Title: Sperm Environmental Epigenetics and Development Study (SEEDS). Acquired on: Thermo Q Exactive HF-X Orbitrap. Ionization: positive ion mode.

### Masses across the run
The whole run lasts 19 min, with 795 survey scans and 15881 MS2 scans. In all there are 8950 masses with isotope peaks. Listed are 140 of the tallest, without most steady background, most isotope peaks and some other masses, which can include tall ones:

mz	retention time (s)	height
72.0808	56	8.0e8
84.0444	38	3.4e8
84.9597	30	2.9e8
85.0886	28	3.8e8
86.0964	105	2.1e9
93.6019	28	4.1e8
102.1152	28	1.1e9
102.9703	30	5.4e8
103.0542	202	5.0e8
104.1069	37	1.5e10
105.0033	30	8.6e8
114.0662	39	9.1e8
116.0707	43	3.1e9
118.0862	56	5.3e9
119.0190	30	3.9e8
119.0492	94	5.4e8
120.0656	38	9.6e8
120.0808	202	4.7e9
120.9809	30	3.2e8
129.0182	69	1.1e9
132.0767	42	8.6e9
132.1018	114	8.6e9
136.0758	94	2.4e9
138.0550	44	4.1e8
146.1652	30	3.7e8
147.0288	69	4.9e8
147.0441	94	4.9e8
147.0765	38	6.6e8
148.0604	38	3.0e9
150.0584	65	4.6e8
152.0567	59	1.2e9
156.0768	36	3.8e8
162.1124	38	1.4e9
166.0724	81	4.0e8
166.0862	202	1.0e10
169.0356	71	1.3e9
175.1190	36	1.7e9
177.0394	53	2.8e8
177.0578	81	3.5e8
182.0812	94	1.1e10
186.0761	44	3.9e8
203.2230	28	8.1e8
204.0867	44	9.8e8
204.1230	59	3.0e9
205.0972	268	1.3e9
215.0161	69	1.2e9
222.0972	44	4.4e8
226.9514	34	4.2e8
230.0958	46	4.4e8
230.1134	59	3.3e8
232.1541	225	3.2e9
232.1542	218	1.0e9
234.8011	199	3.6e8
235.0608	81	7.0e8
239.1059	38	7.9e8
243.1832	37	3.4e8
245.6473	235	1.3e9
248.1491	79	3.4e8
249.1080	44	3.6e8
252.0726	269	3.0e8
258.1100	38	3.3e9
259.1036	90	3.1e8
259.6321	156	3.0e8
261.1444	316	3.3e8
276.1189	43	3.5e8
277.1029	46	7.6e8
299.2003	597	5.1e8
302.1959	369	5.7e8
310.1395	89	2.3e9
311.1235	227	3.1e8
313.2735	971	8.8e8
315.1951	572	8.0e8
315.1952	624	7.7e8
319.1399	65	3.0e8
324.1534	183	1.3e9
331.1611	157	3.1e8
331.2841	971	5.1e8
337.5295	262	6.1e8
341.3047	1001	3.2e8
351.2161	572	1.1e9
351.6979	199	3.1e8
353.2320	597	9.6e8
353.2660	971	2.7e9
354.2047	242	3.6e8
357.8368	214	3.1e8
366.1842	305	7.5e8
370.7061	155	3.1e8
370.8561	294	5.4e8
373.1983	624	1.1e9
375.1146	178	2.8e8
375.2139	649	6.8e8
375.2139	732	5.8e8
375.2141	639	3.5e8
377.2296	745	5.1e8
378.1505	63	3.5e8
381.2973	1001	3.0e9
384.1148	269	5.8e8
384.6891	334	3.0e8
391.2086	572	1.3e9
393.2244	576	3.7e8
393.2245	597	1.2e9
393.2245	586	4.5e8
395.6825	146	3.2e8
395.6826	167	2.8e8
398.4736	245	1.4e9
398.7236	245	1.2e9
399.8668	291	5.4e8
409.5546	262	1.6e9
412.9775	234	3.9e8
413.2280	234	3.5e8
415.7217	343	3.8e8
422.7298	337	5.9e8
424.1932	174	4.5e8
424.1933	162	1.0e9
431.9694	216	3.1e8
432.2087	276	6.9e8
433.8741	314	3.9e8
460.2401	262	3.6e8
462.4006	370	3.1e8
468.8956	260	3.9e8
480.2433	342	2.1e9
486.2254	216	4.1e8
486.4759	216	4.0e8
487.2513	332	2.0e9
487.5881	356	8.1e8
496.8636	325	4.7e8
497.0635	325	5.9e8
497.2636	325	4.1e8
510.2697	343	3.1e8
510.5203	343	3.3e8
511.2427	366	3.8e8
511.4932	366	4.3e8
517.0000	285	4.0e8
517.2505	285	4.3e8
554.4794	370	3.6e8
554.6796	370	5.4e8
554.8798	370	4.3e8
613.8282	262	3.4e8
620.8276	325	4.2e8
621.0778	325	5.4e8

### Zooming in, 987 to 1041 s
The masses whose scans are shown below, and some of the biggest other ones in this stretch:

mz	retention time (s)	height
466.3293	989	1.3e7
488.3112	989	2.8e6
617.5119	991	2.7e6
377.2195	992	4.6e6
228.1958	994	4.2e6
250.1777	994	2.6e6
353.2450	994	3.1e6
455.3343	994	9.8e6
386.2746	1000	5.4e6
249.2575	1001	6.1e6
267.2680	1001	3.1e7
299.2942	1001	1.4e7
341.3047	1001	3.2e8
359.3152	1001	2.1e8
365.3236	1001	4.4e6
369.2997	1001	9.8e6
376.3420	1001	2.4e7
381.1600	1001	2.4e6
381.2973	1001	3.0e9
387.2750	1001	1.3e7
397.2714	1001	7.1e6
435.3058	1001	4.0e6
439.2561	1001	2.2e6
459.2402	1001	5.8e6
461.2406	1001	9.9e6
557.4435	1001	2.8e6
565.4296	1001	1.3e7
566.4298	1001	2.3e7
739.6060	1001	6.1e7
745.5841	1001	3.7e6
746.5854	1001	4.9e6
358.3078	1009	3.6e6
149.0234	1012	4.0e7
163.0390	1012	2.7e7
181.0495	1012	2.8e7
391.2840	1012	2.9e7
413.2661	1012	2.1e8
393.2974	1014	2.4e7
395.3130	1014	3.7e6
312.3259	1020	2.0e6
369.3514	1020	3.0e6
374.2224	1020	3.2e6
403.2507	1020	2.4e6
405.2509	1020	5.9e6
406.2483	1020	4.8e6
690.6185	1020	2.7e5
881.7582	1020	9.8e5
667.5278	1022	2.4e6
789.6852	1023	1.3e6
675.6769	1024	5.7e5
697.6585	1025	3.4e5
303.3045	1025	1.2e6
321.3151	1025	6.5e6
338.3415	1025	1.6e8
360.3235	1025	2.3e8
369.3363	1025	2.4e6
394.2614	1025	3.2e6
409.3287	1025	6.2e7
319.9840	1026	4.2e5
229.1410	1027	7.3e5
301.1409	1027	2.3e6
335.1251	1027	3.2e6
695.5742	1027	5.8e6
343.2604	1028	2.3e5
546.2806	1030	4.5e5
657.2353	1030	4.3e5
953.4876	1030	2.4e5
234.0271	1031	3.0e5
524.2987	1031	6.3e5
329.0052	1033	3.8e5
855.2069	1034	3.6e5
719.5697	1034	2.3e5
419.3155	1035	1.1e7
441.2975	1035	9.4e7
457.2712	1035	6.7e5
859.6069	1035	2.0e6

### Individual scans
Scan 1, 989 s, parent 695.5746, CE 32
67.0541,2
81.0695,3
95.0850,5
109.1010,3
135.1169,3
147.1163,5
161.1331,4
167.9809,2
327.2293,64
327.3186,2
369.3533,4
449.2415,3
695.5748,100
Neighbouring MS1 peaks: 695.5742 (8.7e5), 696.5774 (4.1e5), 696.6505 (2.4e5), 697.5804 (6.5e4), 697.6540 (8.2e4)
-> Likely the lipid CE 20:4 (C47H76O2, [M+Na]+). (p = 0.78).
Annotated peaks: 695.5748 C47H76NaO2+ precursor | 327.2293 C20H32NaO2+ | 161.1331 C12H17+ | 147.1163 C11H15+ | 135.1169 C10H15+ | 95.0850 C7H11+ | 81.0695 C6H9+

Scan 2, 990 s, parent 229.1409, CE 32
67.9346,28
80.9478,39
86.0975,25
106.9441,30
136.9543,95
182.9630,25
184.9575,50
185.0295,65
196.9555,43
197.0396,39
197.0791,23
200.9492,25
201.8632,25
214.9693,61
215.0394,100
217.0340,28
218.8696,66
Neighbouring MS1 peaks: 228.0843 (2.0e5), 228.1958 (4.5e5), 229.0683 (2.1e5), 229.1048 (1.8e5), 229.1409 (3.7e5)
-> Reads as inorganic or metal-containing ion. This scan alone may not settle the call. (p = 0.78) The spectrum may be mixed.

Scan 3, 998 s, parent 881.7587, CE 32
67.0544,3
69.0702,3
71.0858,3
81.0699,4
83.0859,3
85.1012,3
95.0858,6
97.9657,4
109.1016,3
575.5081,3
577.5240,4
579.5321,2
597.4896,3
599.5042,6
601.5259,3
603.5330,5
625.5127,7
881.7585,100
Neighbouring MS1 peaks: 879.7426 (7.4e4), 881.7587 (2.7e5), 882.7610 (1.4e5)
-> Ion formula C55H102NaO6+; adduct and structure open. (p = 0.96). Class: Glycerolipids.
Annotated peaks: 881.7585 C55H102NaO6+ precursor | 599.5042 C39H67O4+ | 579.5321 C35H72NaO4+ | 109.1016 C8H13+ | 95.0858 C7H11+ | 85.1012 C6H13+ | 83.0859 C6H11+ | 81.0699 C6H9+ | 71.0858 C5H11+ | 69.0702 C5H9+ | 67.0544 C5H7+

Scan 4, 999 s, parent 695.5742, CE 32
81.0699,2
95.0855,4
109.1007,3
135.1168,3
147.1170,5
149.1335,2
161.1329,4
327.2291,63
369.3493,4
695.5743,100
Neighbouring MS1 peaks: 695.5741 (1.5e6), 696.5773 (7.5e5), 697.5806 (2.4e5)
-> Likely the lipid CE 20:4 (C47H76O2, [M+Na]+). (p = 0.79).
Annotated peaks: 695.5743 C47H76NaO2+ precursor | 327.2291 C20H32NaO2+ | 161.1329 C12H17+ | 147.1170 C11H15+ | 135.1168 C10H15+ | 95.0855 C7H11+

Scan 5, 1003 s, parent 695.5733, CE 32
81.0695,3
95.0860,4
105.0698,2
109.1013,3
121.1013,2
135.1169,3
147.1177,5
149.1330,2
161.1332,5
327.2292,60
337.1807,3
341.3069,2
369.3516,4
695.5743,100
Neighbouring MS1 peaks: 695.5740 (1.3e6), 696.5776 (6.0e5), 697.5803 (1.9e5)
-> Likely the lipid CE 20:4 (C47H76O2, [M+Na]+). (p = 0.78).
Annotated peaks: 695.5743 C47H76NaO2+ precursor | 369.3516 C27H45+ | 327.2292 C20H32NaO2+ | 161.1332 C12H17+ | 147.1177 C11H15+ | 135.1169 C10H15+ | 109.1013 C8H13+ | 95.0860 C7H11+ | 81.0695 C6H9+

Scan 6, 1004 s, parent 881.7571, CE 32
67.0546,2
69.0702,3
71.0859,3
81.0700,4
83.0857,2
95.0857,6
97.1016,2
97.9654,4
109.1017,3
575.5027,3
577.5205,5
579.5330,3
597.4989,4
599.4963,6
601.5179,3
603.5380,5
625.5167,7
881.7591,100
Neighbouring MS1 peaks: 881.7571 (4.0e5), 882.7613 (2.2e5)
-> C55H102NaO6+; most likely C55H102O6 as [M+Na]+. No structure assigned. (p = 0.89). Class: Glycerolipids.
Annotated peaks: 881.7591 C55H102NaO6+ precursor | 625.5167 C39H70NaO4+ | 577.5205 C37H69O4+ | 109.1017 C8H13+ | 97.1016 C7H13+ | 95.0857 C7H11+ | 83.0857 C6H11+ | 81.0700 C6H9+ | 71.0859 C5H11+ | 69.0702 C5H9+ | 67.0546 C5H7+

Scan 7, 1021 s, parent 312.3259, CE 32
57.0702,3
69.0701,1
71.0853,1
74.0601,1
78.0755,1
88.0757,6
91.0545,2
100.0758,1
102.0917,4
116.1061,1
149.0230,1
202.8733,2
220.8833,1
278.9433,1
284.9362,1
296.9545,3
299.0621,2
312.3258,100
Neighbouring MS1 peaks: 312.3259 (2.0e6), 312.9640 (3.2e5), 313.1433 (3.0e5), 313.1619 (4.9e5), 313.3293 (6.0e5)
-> C20H42NO+; most likely C20H41NO as [M+H]+. No structure assigned. (p = 0.98). Class: Fatty Acyls.
Annotated peaks: 312.3258 C20H42NO+ precursor | 116.1061 C6H14NO+ (loss of C14H28) | 102.0917 C5H12NO+ | 100.0758 C5H10NO+ | 88.0757 C4H10NO+ | 74.0601 C3H8NO+ | 71.0853 C5H11+ | 69.0701 C5H9+ | 57.0702 C4H9+
Structure candidates for C20H41NO [M+H]+, most likely first: 0.43 Icosanamide, CCCCCCCCCCCCCCCCCCCC(N)=O | 0.57 other

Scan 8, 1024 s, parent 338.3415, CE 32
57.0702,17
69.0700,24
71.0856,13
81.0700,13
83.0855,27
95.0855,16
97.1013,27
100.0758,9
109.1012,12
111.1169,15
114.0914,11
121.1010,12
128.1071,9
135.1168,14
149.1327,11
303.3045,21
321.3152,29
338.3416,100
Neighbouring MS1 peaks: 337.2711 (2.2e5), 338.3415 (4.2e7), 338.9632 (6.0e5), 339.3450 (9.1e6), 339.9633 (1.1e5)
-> Ion formula C22H44NO+; adduct and structure open. (p = 1.00). Class: Fatty Acyls. Possibly formed in the source.
Annotated peaks: 338.3416 C22H44NO+ precursor | 321.3152 C22H41O+ (loss of NH3) | 303.3045 C22H39+ (loss of H2O + NH3) | 149.1327 C11H17+ | 135.1168 C10H15+ | 128.1071 C7H14NO+ | 121.1010 C9H13+ | 114.0914 C6H12NO+ | 111.1169 C8H15+ | 109.1012 C8H13+ | 100.0758 C5H10NO+ | 97.1013 C7H13+ | 95.0855 C7H11+ | 83.0855 C6H11+ | 81.0700 C6H9+ | 71.0856 C5H11+ | 69.0700 C5H9+ | 57.0702 C4H9+

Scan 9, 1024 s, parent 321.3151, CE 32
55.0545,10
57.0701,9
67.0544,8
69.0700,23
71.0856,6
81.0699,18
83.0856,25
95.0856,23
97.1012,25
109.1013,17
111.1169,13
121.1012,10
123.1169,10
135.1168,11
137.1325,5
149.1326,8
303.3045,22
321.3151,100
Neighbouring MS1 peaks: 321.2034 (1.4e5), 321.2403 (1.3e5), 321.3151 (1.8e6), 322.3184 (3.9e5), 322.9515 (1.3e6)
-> Comes out with scan 8, which has this ion among its fragments, so it may be a piece formed before the scan. Going by this scan only: Ion formula C22H41O+; adduct and structure open. (p = 1.00). Class: Fatty Acyls. Possibly formed in the source.
Annotated peaks: 321.3151 C22H41O+ precursor | 303.3045 C22H39+ (loss of H2O) | 149.1326 C11H17+ (loss of C11H24O) | 137.1325 C10H17+ (loss of C12H24O) | 135.1168 C10H15+ (loss of C12H26O) | 123.1169 C9H15+ (loss of C13H26O) | 121.1012 C9H13+ | 111.1169 C8H15+ | 109.1013 C8H13+ | 97.1012 C7H13+ | 95.0856 C7H11+ | 83.0856 C6H11+ | 81.0699 C6H9+ | 71.0856 C5H11+ | 69.0700 C5H9+ | 67.0544 C5H7+ | 57.0701 C4H9+ | 55.0545 C4H7+

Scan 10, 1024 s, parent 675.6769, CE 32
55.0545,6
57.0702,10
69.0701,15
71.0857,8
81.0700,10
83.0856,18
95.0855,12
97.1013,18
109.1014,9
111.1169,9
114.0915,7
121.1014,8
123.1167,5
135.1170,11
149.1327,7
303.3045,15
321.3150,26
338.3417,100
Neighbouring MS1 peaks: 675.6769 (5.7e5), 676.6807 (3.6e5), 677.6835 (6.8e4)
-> Ion formula C44H87N2O2+; adduct and structure open. (p = 0.99). Class: Fatty Acyls.
Annotated peaks: 338.3417 C22H44NO+ | 321.3150 C22H41O+ | 303.3045 C22H39+ | 149.1327 C11H17+ | 135.1170 C10H15+ | 123.1167 C9H15+ | 121.1014 C9H13+ | 114.0915 C6H12NO+ | 111.1169 C8H15+ | 109.1014 C8H13+ | 97.1013 C7H13+ | 95.0855 C7H11+ | 83.0856 C6H11+ | 81.0700 C6H9+ | 71.0857 C5H11+ | 69.0701 C5H9+ | 57.0702 C4H9+ | 55.0545 C4H7+

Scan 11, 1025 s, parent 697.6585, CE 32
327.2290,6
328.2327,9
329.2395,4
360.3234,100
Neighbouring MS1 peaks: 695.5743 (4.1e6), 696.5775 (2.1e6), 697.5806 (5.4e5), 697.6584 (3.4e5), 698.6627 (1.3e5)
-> Ion formula C44H86N2NaO2+; adduct and structure open. Another ion of the same compound would help confirm this. (p = 0.97).
Annotated peaks: 360.3234 C22H43NNaO+

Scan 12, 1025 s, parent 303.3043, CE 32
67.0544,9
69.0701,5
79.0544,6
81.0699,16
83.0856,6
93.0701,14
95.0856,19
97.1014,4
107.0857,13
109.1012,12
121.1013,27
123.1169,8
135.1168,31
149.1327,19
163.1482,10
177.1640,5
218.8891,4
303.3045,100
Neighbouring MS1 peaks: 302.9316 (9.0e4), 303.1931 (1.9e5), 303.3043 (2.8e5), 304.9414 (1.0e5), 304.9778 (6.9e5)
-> Comes out with scan 8, which has this ion among its fragments, so it may be a piece formed before the scan. Without that clue: Ion formula C22H39+; adduct and structure open. Possibly formed in the source. (p = 1.00).
Annotated peaks: 303.3045 C22H39+ precursor | 177.1640 C13H21+ (loss of C9H18) | 163.1482 C12H19+ (loss of C10H20) | 149.1327 C11H17+ (loss of C11H22) | 135.1168 C10H15+ (loss of C12H24) | 123.1169 C9H15+ (loss of C13H24) | 121.1013 C9H13+ (loss of C13H26) | 109.1012 C8H13+ (loss of C14H26) | 107.0857 C8H11+ (loss of C14H28) | 97.1014 C7H13+ | 95.0856 C7H11+ | 93.0701 C7H9+ | 83.0856 C6H11+ | 81.0699 C6H9+ | 79.0544 C6H7+ | 69.0701 C5H9+ | 67.0544 C5H7+

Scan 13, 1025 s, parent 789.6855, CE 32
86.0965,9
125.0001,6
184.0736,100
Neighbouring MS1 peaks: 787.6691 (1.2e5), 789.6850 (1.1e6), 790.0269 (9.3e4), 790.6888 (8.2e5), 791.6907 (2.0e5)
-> C45H94N2O6P+; most likely C45H93N2O6P as [M+H]+. No structure assigned. (p = 0.97). Class: Sphingolipids.
Annotated peaks: 184.0736 C5H15NO4P+ | 125.0001 C2H6O4P+ | 86.0965 C5H12N+

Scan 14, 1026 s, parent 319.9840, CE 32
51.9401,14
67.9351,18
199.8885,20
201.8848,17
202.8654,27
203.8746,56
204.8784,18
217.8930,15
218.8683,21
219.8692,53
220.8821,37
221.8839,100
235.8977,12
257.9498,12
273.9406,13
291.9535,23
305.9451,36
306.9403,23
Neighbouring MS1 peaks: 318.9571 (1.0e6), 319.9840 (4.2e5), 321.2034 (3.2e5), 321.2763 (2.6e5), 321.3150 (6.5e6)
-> Reads as inorganic or metal-containing ion. (p = 0.80)

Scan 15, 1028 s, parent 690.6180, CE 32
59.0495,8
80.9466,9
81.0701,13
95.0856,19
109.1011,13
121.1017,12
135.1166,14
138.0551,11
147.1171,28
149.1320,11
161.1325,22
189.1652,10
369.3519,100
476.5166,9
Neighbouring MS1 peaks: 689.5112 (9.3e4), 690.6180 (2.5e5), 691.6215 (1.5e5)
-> Level 3: CE 20:4 | C47H76O2 | [M+NH4]+. Double-bond position and branching are not determined.
Annotated peaks: 369.3519 C27H45+ | 161.1325 C12H17+ | 149.1320 C11H17+ | 147.1171 C11H15+ | 138.0551 C7H8NO2+ | 135.1166 C10H15+ | 121.1017 C9H13+ | 109.1011 C8H13+ | 95.0856 C7H11+ | 81.0701 C6H9+ | 59.0495 C3H7O+

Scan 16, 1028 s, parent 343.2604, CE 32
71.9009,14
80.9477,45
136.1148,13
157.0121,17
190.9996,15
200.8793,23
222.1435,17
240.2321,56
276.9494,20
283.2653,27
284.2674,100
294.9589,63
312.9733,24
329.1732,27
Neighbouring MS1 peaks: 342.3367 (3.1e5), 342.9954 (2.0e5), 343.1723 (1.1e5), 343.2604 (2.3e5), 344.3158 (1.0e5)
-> Tentative composition C21H36NaO2+. Another ion of the same compound would help confirm this. The spectrum may be mixed.

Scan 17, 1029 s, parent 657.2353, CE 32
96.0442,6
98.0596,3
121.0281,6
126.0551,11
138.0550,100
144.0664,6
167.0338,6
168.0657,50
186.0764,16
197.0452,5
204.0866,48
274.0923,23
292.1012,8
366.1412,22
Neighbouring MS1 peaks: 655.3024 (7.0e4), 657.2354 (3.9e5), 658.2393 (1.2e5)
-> C25H41N2O18+; most likely C25H42N2O19 as [M+H-H2O]+. No structure assigned. (p = 1.00). Class: Organooxygen compounds.
Annotated peaks: 366.1412 C17H22N2O7+• | 274.0923 C11H16NO7+ | 204.0866 C8H14NO5+ | 197.0452 C9H9O5+ | 186.0764 C8H12NO4+ | 168.0657 C8H10NO3+ | 167.0338 C8H7O4+ | 144.0664 C6H10NO3+ | 138.0550 C7H8NO2+ | 126.0551 C6H8NO2+ | 121.0281 C7H5O2+ | 96.0442 C5H6NO+
Structure candidates for C25H42N2O19 [M+H-H2O]+, most likely first: 0.10 Adgggg, CC(=O)NC1C(O)CC(OC2C(O)C(CO)OC(OC3C(O)C(CO)OC(O)C3NC(C)=O)C2O)(C(=O)O)OC1C(O)C(O)CO | 0.09 beta-Galp-(1->3)-[beta-Neup5Ac-(2->6)]-GalpNAc, CC(=O)NC1C(O)CC(OCC2OC(O)C(NC(C)=O)C(OC3OC(CO)C(O)C(O)C3O)C2O)(C(=O)O)OC1C(O)C(O)CO | 0.08 3'-SLN, CC(=O)NC1C(O)OC(CO)C(OC2OC(CO)C(O)C(OC3(C(=O)O)CC(O)C(NC(C)=O)C(C(O)C(O)CO)O3)C2O)C1O | 0.07 CC(=O)NC1C(O)OC(COC2(C(=O)O)CC(O)C(NC(C)=O)C(C(O)C(O)CO)O2)C(OC2OC(CO)C(O)C(O)C2O)C1O | 0.66 other

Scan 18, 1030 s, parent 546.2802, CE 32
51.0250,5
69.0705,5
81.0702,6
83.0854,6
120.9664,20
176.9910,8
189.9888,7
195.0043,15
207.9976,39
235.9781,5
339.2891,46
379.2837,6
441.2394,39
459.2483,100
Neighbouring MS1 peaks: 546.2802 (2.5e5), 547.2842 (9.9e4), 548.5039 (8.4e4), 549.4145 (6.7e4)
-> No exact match. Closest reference: LPE 18:1 ([M+Na]+ 502.2904), shifted by +43.9898 (+CO2). So [M+Na]+ of C24H46NO9P. Probably a carboxyl group added; the site is not known. The link is tentative.
Annotated peaks: 459.2483 C21H41NaO7P+ (loss of C3H5NO2) | 379.2837 C23H39O4+ | 339.2891 C21H39O3+ | 207.9976 C3H8NNaO6P+ | 83.0854 C6H11+ | 81.0702 C6H9+

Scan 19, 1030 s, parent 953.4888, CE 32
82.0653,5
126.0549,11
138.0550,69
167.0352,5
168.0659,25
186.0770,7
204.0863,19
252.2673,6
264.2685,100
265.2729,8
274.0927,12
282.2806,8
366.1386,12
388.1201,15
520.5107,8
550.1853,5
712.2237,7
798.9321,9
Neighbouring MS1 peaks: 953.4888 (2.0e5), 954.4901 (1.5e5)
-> Low-mass fragments fit 168.0659 C8H10NO3+, 138.0550 C7H8NO2+, 126.0549 C6H8NO2+, 82.0653 C5H8N+.

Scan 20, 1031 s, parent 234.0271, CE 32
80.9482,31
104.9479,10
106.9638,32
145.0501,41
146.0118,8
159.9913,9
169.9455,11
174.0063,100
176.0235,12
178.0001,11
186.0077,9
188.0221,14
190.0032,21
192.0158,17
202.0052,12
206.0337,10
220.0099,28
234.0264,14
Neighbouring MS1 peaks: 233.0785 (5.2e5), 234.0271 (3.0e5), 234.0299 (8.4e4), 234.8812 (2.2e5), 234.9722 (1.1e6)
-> Losses from the precursor: C2H2O to 192.0158, CH2O2 to 188.0221, C2H4O2 to 174.0063. Ranked ion formulas (unconfirmed): C7H9ClN3O4+, score 0.09.

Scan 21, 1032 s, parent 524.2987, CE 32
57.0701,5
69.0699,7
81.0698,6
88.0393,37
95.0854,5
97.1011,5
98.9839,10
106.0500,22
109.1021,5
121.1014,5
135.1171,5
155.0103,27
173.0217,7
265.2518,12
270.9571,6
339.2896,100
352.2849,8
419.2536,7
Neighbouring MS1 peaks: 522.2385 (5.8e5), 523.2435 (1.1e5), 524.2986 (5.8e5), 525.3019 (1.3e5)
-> Appears at about the same time as scan 18, and the two masses fit one molecule, C24H46NO9P, as [M+Na]+ there and [M+H]+ here. [M+H]+ of C24H46NO9P. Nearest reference: LPS 18:1; the fit is partial. Class: lysophosphatidylserine.
Annotated peaks: 352.2849 C21H38NO3+ (loss of C3H9O6P) | 339.2896 C21H39O3+ (loss of C3H8NO6P) | 265.2518 C18H33O+ | 173.0217 C3H10O6P+ | 155.0103 C3H8O5P+ | 121.1014 C9H13+ | 109.1021 C8H13+ | 106.0500 C3H8NO3+ | 98.9839 H4O4P+ | 88.0393 C3H6NO2+ | 81.0698 C6H9+

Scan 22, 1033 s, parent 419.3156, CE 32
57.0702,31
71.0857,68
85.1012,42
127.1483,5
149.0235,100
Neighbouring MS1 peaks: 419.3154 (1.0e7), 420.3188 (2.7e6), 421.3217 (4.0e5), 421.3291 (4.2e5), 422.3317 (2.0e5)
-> C26H43O4+ fits the precursor's mass; [M+H]+ of C26H42O4. Structure not assigned.
Annotated peaks: 149.0235 C8H5O3+ | 127.1483 C9H19+ | 85.1012 C6H13+ | 71.0857 C5H11+ | 57.0702 C4H9+

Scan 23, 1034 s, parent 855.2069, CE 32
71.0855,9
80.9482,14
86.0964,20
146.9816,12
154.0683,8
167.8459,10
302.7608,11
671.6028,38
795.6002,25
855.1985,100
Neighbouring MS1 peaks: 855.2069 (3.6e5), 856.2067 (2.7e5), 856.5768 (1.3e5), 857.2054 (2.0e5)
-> Low-mass fragments fit 86.0964 C5H12N+, 71.0855 C5H11+. Often a marker: 86.0964 (leucine or isoleucine immonium); isomers are possible.

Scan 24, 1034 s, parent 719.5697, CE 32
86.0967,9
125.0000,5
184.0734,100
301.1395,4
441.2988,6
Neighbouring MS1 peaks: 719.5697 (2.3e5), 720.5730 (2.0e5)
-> C39H80N2O7P+; most likely C39H79N2O7P as [M+H]+. No structure assigned. (p = 0.91).
Annotated peaks: 441.2988 C21H46O7P+ | 184.0734 C5H15NO4P+ | 125.0000 C2H6O4P+ | 86.0967 C5H12N+

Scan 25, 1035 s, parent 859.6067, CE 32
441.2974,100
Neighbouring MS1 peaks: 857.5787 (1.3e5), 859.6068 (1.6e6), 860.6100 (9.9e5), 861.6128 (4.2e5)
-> Elutes with scan 22, and the two masses fit one molecule, C26H42O4, as [M+H]+ there and [2M+Na]+ here. That would make the ion C52H84NaO8+.
Annotated peaks: 441.2974 C26H42NaO4+

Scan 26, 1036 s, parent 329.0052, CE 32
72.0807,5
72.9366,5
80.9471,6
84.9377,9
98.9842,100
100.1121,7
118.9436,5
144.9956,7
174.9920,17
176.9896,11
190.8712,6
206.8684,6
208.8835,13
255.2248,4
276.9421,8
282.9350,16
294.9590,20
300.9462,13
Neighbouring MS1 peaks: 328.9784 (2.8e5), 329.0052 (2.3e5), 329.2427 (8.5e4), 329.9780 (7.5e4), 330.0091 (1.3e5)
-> Reads as inorganic or metal-containing ion. (p = 0.80) The spectrum may be mixed.

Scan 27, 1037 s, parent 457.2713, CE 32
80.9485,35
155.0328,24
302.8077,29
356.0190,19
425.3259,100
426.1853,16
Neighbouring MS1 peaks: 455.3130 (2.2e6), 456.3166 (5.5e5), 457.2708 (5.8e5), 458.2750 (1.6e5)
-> Elutes with scan 22, and together they fit one molecule, C26H42O4, as [M+H]+ there and [M+K]+ here. The ion is then C26H42KO4+.

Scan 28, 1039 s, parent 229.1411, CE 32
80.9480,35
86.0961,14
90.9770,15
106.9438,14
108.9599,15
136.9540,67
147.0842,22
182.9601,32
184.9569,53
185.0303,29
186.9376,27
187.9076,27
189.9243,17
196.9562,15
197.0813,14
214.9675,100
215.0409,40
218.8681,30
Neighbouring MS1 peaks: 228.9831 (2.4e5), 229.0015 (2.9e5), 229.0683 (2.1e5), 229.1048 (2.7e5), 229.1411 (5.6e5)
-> Reads as inorganic or metal-containing ion. (p = 0.80) The spectrum may be mixed.

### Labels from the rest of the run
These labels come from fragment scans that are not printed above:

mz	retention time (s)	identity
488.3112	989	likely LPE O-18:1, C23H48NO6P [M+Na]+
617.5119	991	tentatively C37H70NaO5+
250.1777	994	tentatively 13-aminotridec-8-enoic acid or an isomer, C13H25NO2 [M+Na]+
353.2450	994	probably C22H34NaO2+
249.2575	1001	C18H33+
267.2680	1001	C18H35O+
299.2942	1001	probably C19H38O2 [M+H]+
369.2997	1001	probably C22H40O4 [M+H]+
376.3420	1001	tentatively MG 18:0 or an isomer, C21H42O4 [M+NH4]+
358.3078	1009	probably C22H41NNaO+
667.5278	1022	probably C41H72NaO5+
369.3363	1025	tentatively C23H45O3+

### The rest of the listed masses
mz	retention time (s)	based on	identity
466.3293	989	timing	probably [M+H]+ of the molecule that gives 488.3112 (likely LPE O-18:1)
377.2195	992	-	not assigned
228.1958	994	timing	probably [M+H]+ of the molecule that gives 250.1777 (tentatively 13-aminotridec-8-enoic acid or an isomer)
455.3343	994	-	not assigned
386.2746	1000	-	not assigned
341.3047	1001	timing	probably [M+H-H2O]+ of the molecule that gives 376.3420 (tentatively MG 18:0 or an isomer)
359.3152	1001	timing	probably [M+H]+ of the molecule that gives 376.3420 (tentatively MG 18:0 or an isomer)
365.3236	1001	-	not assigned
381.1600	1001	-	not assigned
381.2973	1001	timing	probably [M+Na]+ of the molecule that gives 376.3420 (tentatively MG 18:0 or an isomer)
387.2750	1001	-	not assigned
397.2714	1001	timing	probably [M+K]+ of the molecule that gives 376.3420 (tentatively MG 18:0 or an isomer)
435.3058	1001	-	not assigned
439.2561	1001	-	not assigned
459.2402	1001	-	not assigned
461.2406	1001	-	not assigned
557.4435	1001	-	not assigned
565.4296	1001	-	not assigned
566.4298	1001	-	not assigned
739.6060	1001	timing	probably [2M+Na]+ of the molecule that gives 376.3420 (tentatively MG 18:0 or an isomer)
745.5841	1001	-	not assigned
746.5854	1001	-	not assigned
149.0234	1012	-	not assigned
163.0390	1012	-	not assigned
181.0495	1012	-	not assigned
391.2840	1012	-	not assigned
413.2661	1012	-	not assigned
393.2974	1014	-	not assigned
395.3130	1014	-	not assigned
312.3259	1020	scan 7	probably C20H41NO [M+H]+
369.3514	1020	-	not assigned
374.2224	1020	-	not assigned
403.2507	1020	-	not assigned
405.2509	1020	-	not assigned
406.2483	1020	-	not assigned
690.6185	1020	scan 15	CE 20:4, C47H76O2 [M+NH4]+
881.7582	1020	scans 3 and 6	probably C55H102O6 [M+Na]+
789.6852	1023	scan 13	probably C45H93N2O6P [M+H]+
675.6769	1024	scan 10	C44H87N2O2+
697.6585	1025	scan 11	probably C44H86N2NaO2+
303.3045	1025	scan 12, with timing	C22H39+, probably an in-source fragment of the molecule that gives 338.3415 (C22H44NO+)
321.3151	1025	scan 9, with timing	C22H41O+, probably an in-source fragment of the molecule that gives 338.3415 (C22H44NO+)
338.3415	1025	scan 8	C22H44NO+
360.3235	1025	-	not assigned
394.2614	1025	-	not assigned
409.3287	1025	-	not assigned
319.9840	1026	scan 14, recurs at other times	probably an inorganic or metal-containing ion (perhaps background, or a peak's tail)
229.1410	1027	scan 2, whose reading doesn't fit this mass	not assigned
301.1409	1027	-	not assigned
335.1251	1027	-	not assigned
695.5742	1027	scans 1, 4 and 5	likely CE 20:4, C47H76O2 [M+Na]+
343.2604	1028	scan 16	tentatively C21H36NaO2+ (the spectrum may be mixed)
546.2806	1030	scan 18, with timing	probably [M+Na]+ of the molecule that gives 524.2987 (tentatively LPS 18:1 or an isomer)
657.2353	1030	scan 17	probably C25H42N2O19 [M+H-H2O]+
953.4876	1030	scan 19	not assigned
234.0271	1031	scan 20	not assigned
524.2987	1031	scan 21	tentatively LPS 18:1 or an isomer, C24H46NO9P [M+H]+
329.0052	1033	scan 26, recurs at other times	probably an inorganic or metal-containing ion (perhaps background, or a peak's tail)
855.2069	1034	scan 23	not assigned
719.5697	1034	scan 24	probably C39H79N2O7P [M+H]+
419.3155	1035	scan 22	probably C26H42O4 [M+H]+
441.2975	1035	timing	probably [M+Na]+ of the molecule that gives 419.3155 (C26H42O4)
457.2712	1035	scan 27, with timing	probably [M+K]+ of the molecule that gives 419.3155 (C26H42O4)
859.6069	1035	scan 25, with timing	probably [2M+Na]+ of the molecule that gives 419.3155 (C26H42O4)

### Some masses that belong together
- At 989 s, 2 masses probably come from one molecule, likely LPE O-18:1 (C23H48NO6P): 488.3112 [M+Na]+ and 466.3293 [M+H]+.
- At 994 s, 2 masses probably come from one molecule, tentatively 13-aminotridec-8-enoic acid or an isomer (C13H25NO2): 250.1777 [M+Na]+ and 228.1958 [M+H]+.
- At 1001 s, 6 masses probably come from one molecule, tentatively MG 18:0 or an isomer (C21H42O4): 376.3420 [M+NH4]+, 359.3152 [M+H]+, 381.2973 [M+Na]+, 397.2714 [M+K]+, 341.3047 [M+H-H2O]+ and 739.6060 [2M+Na]+.
- At 1031 s, 2 masses probably come from one molecule, tentatively LPS 18:1 or an isomer (C24H46NO9P): 524.2987 [M+H]+ and 546.2806 [M+Na]+.
- At 1035 s, 4 masses probably come from one molecule, C26H42O4: 419.3155 [M+H]+, 441.2975 [M+Na]+, 457.2712 [M+K]+ and 859.6069 [2M+Na]+.